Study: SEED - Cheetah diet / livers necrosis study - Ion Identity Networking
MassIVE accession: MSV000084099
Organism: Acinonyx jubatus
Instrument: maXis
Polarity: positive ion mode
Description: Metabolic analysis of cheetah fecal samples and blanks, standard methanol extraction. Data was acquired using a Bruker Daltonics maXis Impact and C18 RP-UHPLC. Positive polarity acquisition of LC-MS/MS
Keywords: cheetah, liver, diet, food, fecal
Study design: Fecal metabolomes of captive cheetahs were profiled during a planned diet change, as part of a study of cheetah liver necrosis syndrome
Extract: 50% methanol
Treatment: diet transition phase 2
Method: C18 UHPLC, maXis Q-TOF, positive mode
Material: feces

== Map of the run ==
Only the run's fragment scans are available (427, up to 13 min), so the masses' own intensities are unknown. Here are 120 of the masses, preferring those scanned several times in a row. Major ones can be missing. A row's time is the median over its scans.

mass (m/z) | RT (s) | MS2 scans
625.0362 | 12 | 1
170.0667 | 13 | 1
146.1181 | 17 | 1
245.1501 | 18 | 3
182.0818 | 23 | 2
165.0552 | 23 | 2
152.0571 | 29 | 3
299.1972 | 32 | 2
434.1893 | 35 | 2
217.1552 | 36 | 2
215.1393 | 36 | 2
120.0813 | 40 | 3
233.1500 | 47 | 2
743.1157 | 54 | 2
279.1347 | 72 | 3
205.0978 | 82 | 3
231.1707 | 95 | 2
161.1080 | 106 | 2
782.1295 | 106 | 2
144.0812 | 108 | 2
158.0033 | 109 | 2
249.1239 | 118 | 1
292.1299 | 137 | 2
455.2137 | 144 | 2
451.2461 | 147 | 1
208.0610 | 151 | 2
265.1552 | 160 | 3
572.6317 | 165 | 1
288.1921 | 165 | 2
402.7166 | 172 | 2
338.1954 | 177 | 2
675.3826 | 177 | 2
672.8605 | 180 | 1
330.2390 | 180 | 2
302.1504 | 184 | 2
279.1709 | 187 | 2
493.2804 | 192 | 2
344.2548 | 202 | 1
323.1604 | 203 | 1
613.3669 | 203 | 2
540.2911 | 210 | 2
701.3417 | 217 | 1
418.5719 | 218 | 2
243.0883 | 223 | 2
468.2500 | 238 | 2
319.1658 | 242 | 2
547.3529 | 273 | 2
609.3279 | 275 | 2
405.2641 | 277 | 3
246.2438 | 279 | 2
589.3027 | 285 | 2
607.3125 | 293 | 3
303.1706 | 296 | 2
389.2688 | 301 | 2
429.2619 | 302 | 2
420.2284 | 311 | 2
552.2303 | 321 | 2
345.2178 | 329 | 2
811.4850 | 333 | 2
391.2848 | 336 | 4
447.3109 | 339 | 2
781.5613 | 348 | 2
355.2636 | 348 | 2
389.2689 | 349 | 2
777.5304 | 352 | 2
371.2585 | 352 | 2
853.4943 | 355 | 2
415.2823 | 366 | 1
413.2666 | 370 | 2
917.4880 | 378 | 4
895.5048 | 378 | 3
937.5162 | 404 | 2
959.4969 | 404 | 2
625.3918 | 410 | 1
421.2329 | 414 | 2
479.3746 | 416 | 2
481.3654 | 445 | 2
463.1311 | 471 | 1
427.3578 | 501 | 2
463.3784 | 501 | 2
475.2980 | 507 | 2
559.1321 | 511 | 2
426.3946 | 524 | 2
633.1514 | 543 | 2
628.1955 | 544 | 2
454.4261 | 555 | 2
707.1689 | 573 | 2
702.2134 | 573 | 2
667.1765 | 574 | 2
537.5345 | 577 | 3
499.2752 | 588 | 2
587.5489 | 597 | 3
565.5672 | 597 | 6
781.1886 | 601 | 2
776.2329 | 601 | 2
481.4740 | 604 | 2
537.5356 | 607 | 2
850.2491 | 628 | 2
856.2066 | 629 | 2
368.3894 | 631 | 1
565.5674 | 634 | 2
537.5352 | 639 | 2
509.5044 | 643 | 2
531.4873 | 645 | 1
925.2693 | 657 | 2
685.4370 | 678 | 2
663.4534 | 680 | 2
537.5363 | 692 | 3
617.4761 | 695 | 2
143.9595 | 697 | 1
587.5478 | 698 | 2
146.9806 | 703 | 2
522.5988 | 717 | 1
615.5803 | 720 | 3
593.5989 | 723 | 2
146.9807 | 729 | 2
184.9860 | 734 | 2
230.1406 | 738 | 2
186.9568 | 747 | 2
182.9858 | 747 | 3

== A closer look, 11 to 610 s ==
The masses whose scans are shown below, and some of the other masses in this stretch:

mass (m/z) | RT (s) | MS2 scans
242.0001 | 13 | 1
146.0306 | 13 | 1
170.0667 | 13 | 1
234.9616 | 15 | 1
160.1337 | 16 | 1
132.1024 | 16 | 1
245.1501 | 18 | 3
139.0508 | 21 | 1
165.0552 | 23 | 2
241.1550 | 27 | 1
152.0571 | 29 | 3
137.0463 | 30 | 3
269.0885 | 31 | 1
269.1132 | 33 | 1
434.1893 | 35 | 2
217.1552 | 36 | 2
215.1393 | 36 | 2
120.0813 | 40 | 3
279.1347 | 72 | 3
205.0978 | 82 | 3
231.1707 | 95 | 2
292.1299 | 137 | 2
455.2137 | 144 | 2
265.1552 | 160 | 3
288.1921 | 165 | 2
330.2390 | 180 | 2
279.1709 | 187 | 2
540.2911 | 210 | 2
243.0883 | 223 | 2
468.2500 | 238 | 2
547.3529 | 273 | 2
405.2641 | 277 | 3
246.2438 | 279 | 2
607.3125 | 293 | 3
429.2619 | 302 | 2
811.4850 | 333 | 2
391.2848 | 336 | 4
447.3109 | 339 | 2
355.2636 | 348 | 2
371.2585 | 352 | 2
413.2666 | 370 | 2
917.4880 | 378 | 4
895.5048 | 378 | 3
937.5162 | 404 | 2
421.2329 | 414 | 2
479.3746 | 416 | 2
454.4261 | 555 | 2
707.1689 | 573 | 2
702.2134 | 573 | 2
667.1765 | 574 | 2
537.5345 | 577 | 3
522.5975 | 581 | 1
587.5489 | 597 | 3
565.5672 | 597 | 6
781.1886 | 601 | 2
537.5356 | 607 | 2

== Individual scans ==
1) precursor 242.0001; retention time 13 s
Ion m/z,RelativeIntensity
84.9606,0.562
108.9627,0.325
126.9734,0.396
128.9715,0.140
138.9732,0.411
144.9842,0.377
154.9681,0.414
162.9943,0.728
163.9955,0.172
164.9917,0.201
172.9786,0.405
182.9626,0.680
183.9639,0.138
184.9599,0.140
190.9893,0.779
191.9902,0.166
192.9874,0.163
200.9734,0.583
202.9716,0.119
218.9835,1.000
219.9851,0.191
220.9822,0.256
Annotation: Reads as inorganic or metal-containing ion. (p = 0.80)

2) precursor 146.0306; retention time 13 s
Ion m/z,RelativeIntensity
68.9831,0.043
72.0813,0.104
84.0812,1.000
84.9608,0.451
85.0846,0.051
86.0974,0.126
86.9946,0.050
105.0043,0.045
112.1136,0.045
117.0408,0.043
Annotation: No confident match or formula.

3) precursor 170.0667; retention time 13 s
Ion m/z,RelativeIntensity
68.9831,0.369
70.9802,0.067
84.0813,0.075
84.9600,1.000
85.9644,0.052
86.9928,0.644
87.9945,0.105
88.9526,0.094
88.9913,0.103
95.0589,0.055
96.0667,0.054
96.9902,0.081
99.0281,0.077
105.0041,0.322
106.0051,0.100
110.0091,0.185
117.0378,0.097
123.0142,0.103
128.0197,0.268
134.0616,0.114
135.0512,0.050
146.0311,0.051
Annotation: Losses from the precursor: C3H6 to 128.0197.

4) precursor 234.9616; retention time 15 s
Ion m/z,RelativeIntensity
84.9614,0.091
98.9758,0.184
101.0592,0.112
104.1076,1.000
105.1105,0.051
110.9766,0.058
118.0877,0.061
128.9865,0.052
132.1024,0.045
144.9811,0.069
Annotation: Reads as inorganic or metal-containing ion. This scan alone may not settle the call. (p = 0.78)

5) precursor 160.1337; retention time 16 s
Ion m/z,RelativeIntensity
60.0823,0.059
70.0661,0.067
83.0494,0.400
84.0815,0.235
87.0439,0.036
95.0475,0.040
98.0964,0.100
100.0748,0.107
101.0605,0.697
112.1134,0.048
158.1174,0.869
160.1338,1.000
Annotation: The ion is C8H18NO2+. (p = 1.00).
Assigned peaks:
- 160.1338 = precursor
- 112.1134 = C7H14N+
- 101.0605 = C5H9O2+
- 98.0964 = C6H12N+
- 87.0439 = C4H7O2+
- 84.0815 = C5H10N+
- 83.0494 = C5H7O+
- 70.0661 = C4H8N+

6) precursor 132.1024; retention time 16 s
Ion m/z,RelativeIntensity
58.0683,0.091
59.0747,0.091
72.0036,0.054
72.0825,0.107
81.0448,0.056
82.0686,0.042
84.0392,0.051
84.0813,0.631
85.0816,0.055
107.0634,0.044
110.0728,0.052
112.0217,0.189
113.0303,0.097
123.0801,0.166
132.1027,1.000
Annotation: The ion is C6H14NO2+.

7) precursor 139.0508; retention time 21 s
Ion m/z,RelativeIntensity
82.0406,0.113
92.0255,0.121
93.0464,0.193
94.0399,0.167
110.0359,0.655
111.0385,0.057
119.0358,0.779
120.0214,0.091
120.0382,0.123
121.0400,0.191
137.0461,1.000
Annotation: [M+H]+ of C6H6N2O2, probably Urocanic acid, O=C(O)C=Cc1cnc[nH]1. Much of the strong signal is not assigned to this ion.

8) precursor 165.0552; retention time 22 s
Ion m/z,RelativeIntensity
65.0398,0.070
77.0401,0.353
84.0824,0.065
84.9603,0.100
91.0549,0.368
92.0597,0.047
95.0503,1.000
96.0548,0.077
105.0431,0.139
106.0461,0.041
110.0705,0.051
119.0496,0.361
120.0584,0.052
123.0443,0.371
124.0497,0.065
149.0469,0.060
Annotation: Ion formula probably C9H9O3+. This scan alone may not settle the call. (p = 0.76).
Assigned peaks:
- 123.0443 = C7H7O2+
- 119.0496 = C8H7O+
- 95.0503 = C6H7O+
- 91.0549 = C7H7+
- 65.0398 = C5H5+

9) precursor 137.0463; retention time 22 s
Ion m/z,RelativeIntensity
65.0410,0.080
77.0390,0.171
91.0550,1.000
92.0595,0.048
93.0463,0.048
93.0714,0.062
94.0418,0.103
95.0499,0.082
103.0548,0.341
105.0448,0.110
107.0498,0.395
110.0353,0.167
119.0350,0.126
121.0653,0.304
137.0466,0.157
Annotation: The ion is C5H5N4O+. Much of the strong signal is not assigned to this ion.

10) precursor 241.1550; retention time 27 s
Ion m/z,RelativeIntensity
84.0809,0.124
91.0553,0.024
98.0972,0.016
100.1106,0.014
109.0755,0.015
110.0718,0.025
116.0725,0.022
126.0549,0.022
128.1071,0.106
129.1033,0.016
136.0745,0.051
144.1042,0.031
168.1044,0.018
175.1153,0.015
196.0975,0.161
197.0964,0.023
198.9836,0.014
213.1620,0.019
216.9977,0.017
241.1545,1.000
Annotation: The ion is C12H21N2O3+. This scan alone may not settle the call. (p = 0.97).
Assigned peaks:
- 241.1545 = precursor
- 196.0975 = C10H14NO3+
- 129.1033 = C6H13N2O+
- 128.1071 = C7H14NO+
- 126.0549 = C6H8NO2+
- 109.0755 = C6H9N2+
- 98.0972 = C6H12N+
- 91.0553 = C7H7+
- 84.0809 = C5H10N+

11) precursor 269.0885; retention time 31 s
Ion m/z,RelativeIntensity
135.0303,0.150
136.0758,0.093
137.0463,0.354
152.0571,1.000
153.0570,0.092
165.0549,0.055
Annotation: The ion is C10H13N4O5+.

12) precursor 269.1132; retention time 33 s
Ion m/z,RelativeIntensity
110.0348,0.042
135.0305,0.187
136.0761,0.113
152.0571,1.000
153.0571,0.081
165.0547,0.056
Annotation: The ion is C12H17N2O5+. This scan alone may not settle the call.

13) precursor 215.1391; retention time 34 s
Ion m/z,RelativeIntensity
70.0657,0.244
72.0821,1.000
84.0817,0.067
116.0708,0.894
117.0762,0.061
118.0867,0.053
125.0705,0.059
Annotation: C10H19N2O3+; most likely C10H18N2O3 as [M+H]+. No structure assigned. (p = 0.93). Likely class: Carboxylic acids and derivatives. This scan alone may not settle the call.
Assigned peaks:
- 125.0705 = C6H9N2O+
- 118.0867 = C5H12NO2+
- 116.0708 = C5H10NO2+
- 84.0817 = C5H10N+
- 70.0657 = C4H8N+

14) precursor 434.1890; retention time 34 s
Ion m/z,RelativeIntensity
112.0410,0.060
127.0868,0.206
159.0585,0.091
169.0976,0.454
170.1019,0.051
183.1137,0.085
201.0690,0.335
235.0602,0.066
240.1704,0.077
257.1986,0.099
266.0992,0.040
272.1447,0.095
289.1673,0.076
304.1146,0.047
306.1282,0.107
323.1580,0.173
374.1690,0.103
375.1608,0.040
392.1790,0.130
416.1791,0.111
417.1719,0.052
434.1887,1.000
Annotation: C17H32N5O4S2+; most likely C17H31N5O4S2 as [M+H]+. No structure assigned. This scan alone may not settle the call. (p = 0.81).
Assigned peaks:
- 434.1887 = precursor
- 416.1791 = C17H30N5O3S2+
- 392.1790 = C15H30N5O3S2+
- 374.1690 = C15H28N5O2S2+
- 323.1580 = C12H27N4O2S2+
- 306.1282 = C15H20N3O2S+
- 304.1146 = C12H22N3O2S2+
- 266.0992 = C9H20N3O2S2+
- 257.1986 = C12H25N4O2+
- 240.1704 = C12H22N3O2+
- 235.0602 = C10H9N3O4+•
- 201.0690 = C8H13N2O2S+
- 183.1137 = C9H15N2O2+
- 169.0976 = C8H13N2O2+
- 159.0585 = C6H11N2OS+
- 127.0868 = C6H11N2O+

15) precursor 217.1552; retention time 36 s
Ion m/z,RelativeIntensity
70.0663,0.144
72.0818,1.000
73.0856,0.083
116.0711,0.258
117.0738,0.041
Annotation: Ion formula probably C10H21N2O3+. The call may need more than this one scan. (p = 0.76).
Assigned peaks:
- 116.0711 = C5H10NO2+
- 72.0818 = C4H10N+
- 70.0663 = C4H8N+
Structure candidates for C10H20N2O3 [M+H]+, most likely first:
- Valylvaline, CC(C)C(N)C(=O)NC(C(=O)O)C(C)C (0.11)
- none of these (0.89)

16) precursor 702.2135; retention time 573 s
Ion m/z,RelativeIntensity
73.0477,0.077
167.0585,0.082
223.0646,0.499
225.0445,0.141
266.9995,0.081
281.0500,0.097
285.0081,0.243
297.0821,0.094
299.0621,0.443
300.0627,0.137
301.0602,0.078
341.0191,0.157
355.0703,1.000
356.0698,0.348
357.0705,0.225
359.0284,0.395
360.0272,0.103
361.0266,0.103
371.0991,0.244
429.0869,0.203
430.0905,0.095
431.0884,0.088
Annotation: Reads as siloxane background ion. (p = 0.95)

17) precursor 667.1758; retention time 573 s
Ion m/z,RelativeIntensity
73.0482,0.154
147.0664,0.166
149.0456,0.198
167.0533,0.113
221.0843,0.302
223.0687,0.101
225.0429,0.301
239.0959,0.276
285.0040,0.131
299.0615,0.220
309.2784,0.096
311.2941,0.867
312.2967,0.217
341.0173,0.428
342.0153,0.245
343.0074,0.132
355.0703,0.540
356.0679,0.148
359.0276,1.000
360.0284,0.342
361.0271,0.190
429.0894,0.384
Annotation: Reads as siloxane background ion. (p = 0.95)

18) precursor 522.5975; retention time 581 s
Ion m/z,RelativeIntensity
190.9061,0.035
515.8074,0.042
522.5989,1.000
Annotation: Ion formula probably C36H76N+. This scan alone may not settle the call.

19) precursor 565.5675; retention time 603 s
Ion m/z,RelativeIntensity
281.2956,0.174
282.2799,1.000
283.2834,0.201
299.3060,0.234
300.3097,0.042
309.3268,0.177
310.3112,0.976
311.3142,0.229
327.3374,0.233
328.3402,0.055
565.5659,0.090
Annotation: [M+H]+ of C36H72N2O2; probably N-[2-(hexadecanoylamino)ethyl]octadecanamide, CCCCCCCCCCCCCCCCCC(=O)NCCNC(=O)CCCCCCCCCCCCCCC or a near isomer. (p = 0.73). Likely class: Fatty Acyls.
Assigned peaks:
- 565.5659 = precursor
- 327.3374 = C20H43N2O+
- 310.3112 = C20H40NO+
- 309.3268 = C20H41N2+
- 299.3060 = C18H39N2O+
- 282.2799 = C18H36NO+
- 281.2956 = C18H37N2+

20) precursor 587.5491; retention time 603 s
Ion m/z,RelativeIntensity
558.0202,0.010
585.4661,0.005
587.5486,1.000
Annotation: Comes out with scan 19, and the two masses fit one molecule, C36H72N2O2, as [M+H]+ there and [M+Na]+ here. The ion is then C36H72N2NaO2+.

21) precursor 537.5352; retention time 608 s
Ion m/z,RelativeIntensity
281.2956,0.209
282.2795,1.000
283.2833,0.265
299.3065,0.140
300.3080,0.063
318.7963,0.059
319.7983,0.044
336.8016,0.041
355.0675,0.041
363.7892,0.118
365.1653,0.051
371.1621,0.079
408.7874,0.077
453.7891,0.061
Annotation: [M+H]+ of C34H68N2O2; a weak lead is N-[2-(hexadecanoylamino)ethyl]hexadecanamide, CCCCCCCCCCCCCCCC(=O)NCCNC(=O)CCCCCCCCCCCCCCC or something close to it. (p = 0.65). Likely class: Fatty Acyls.
Assigned peaks:
- 299.3065 = C18H39N2O+
- 282.2795 = C18H36NO+
- 281.2956 = C18H37N2+

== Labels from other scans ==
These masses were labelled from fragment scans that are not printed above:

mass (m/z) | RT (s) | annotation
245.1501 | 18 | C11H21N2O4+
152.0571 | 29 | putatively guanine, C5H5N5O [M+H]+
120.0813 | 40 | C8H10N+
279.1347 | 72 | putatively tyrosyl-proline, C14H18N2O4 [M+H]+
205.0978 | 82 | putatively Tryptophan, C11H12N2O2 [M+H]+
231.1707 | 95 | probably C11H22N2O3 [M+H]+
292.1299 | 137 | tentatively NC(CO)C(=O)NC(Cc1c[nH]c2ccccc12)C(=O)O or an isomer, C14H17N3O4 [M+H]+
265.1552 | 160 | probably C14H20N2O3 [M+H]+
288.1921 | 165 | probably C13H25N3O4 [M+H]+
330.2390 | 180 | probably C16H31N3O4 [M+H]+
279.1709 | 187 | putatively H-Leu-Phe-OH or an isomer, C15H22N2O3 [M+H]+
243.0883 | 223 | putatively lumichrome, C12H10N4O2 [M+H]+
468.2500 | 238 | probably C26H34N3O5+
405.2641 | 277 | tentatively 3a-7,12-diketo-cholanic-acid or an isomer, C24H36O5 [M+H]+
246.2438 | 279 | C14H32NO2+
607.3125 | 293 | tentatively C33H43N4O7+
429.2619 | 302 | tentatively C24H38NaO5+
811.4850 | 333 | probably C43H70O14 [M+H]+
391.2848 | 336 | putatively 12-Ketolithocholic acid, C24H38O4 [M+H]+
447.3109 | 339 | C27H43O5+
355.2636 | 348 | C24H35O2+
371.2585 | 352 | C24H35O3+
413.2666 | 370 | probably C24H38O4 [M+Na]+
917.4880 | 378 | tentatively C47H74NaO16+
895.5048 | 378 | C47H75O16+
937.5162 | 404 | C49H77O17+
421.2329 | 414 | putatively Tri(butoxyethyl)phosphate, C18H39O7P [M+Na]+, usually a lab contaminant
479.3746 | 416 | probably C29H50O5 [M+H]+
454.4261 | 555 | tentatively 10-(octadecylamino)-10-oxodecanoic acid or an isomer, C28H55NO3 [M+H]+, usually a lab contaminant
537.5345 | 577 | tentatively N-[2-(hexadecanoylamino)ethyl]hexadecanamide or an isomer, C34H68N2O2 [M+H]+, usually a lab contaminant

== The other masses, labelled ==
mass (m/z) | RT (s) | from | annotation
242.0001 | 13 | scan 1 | probably an inorganic or metal-containing ion
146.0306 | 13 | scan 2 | unknown
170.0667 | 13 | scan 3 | unknown
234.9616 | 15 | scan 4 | probably an inorganic or metal-containing ion
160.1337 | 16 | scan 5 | C8H18NO2+
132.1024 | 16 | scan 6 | probably C6H14NO2+
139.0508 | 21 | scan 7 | likely Urocanic acid, C6H6N2O2 [M+H]+ (the spectrum may be mixed)
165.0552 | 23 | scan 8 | tentatively C9H9O3+
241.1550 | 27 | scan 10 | probably C12H21N2O3+
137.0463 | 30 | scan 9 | probably C5H5N4O+ (the spectrum may be mixed)
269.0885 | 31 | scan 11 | probably C10H13N4O5+
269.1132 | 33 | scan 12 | probably C12H17N2O5+
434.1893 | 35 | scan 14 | probably C17H31N5O4S2 [M+H]+
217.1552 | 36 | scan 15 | tentatively C10H21N2O3+
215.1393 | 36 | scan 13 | probably C10H18N2O3 [M+H]+
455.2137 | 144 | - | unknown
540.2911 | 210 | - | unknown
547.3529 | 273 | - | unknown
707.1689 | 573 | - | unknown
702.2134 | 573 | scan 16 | probably a siloxane background ion
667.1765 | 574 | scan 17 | probably a siloxane background ion
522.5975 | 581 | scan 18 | tentatively C36H76N+
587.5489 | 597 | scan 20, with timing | probably [M+Na]+ of the molecule that gives 565.5672 (likely N-[2-(hexadecanoylamino)ethyl]octadecanamide or an isomer), usually a lab contaminant
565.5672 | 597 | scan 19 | likely N-[2-(hexadecanoylamino)ethyl]octadecanamide or an isomer, C36H72N2O2 [M+H]+, usually a lab contaminant
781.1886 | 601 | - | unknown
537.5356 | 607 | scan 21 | tentatively N-[2-(hexadecanoylamino)ethyl]hexadecanamide or an isomer, C34H68N2O2 [M+H]+, usually a lab contaminant

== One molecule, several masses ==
- At 597 s, 2 masses probably come from one molecule, likely N-[2-(hexadecanoylamino)ethyl]octadecanamide or an isomer (C36H72N2O2), usually a lab contaminant: 565.5672 [M+H]+ and 587.5489 [M+Na]+.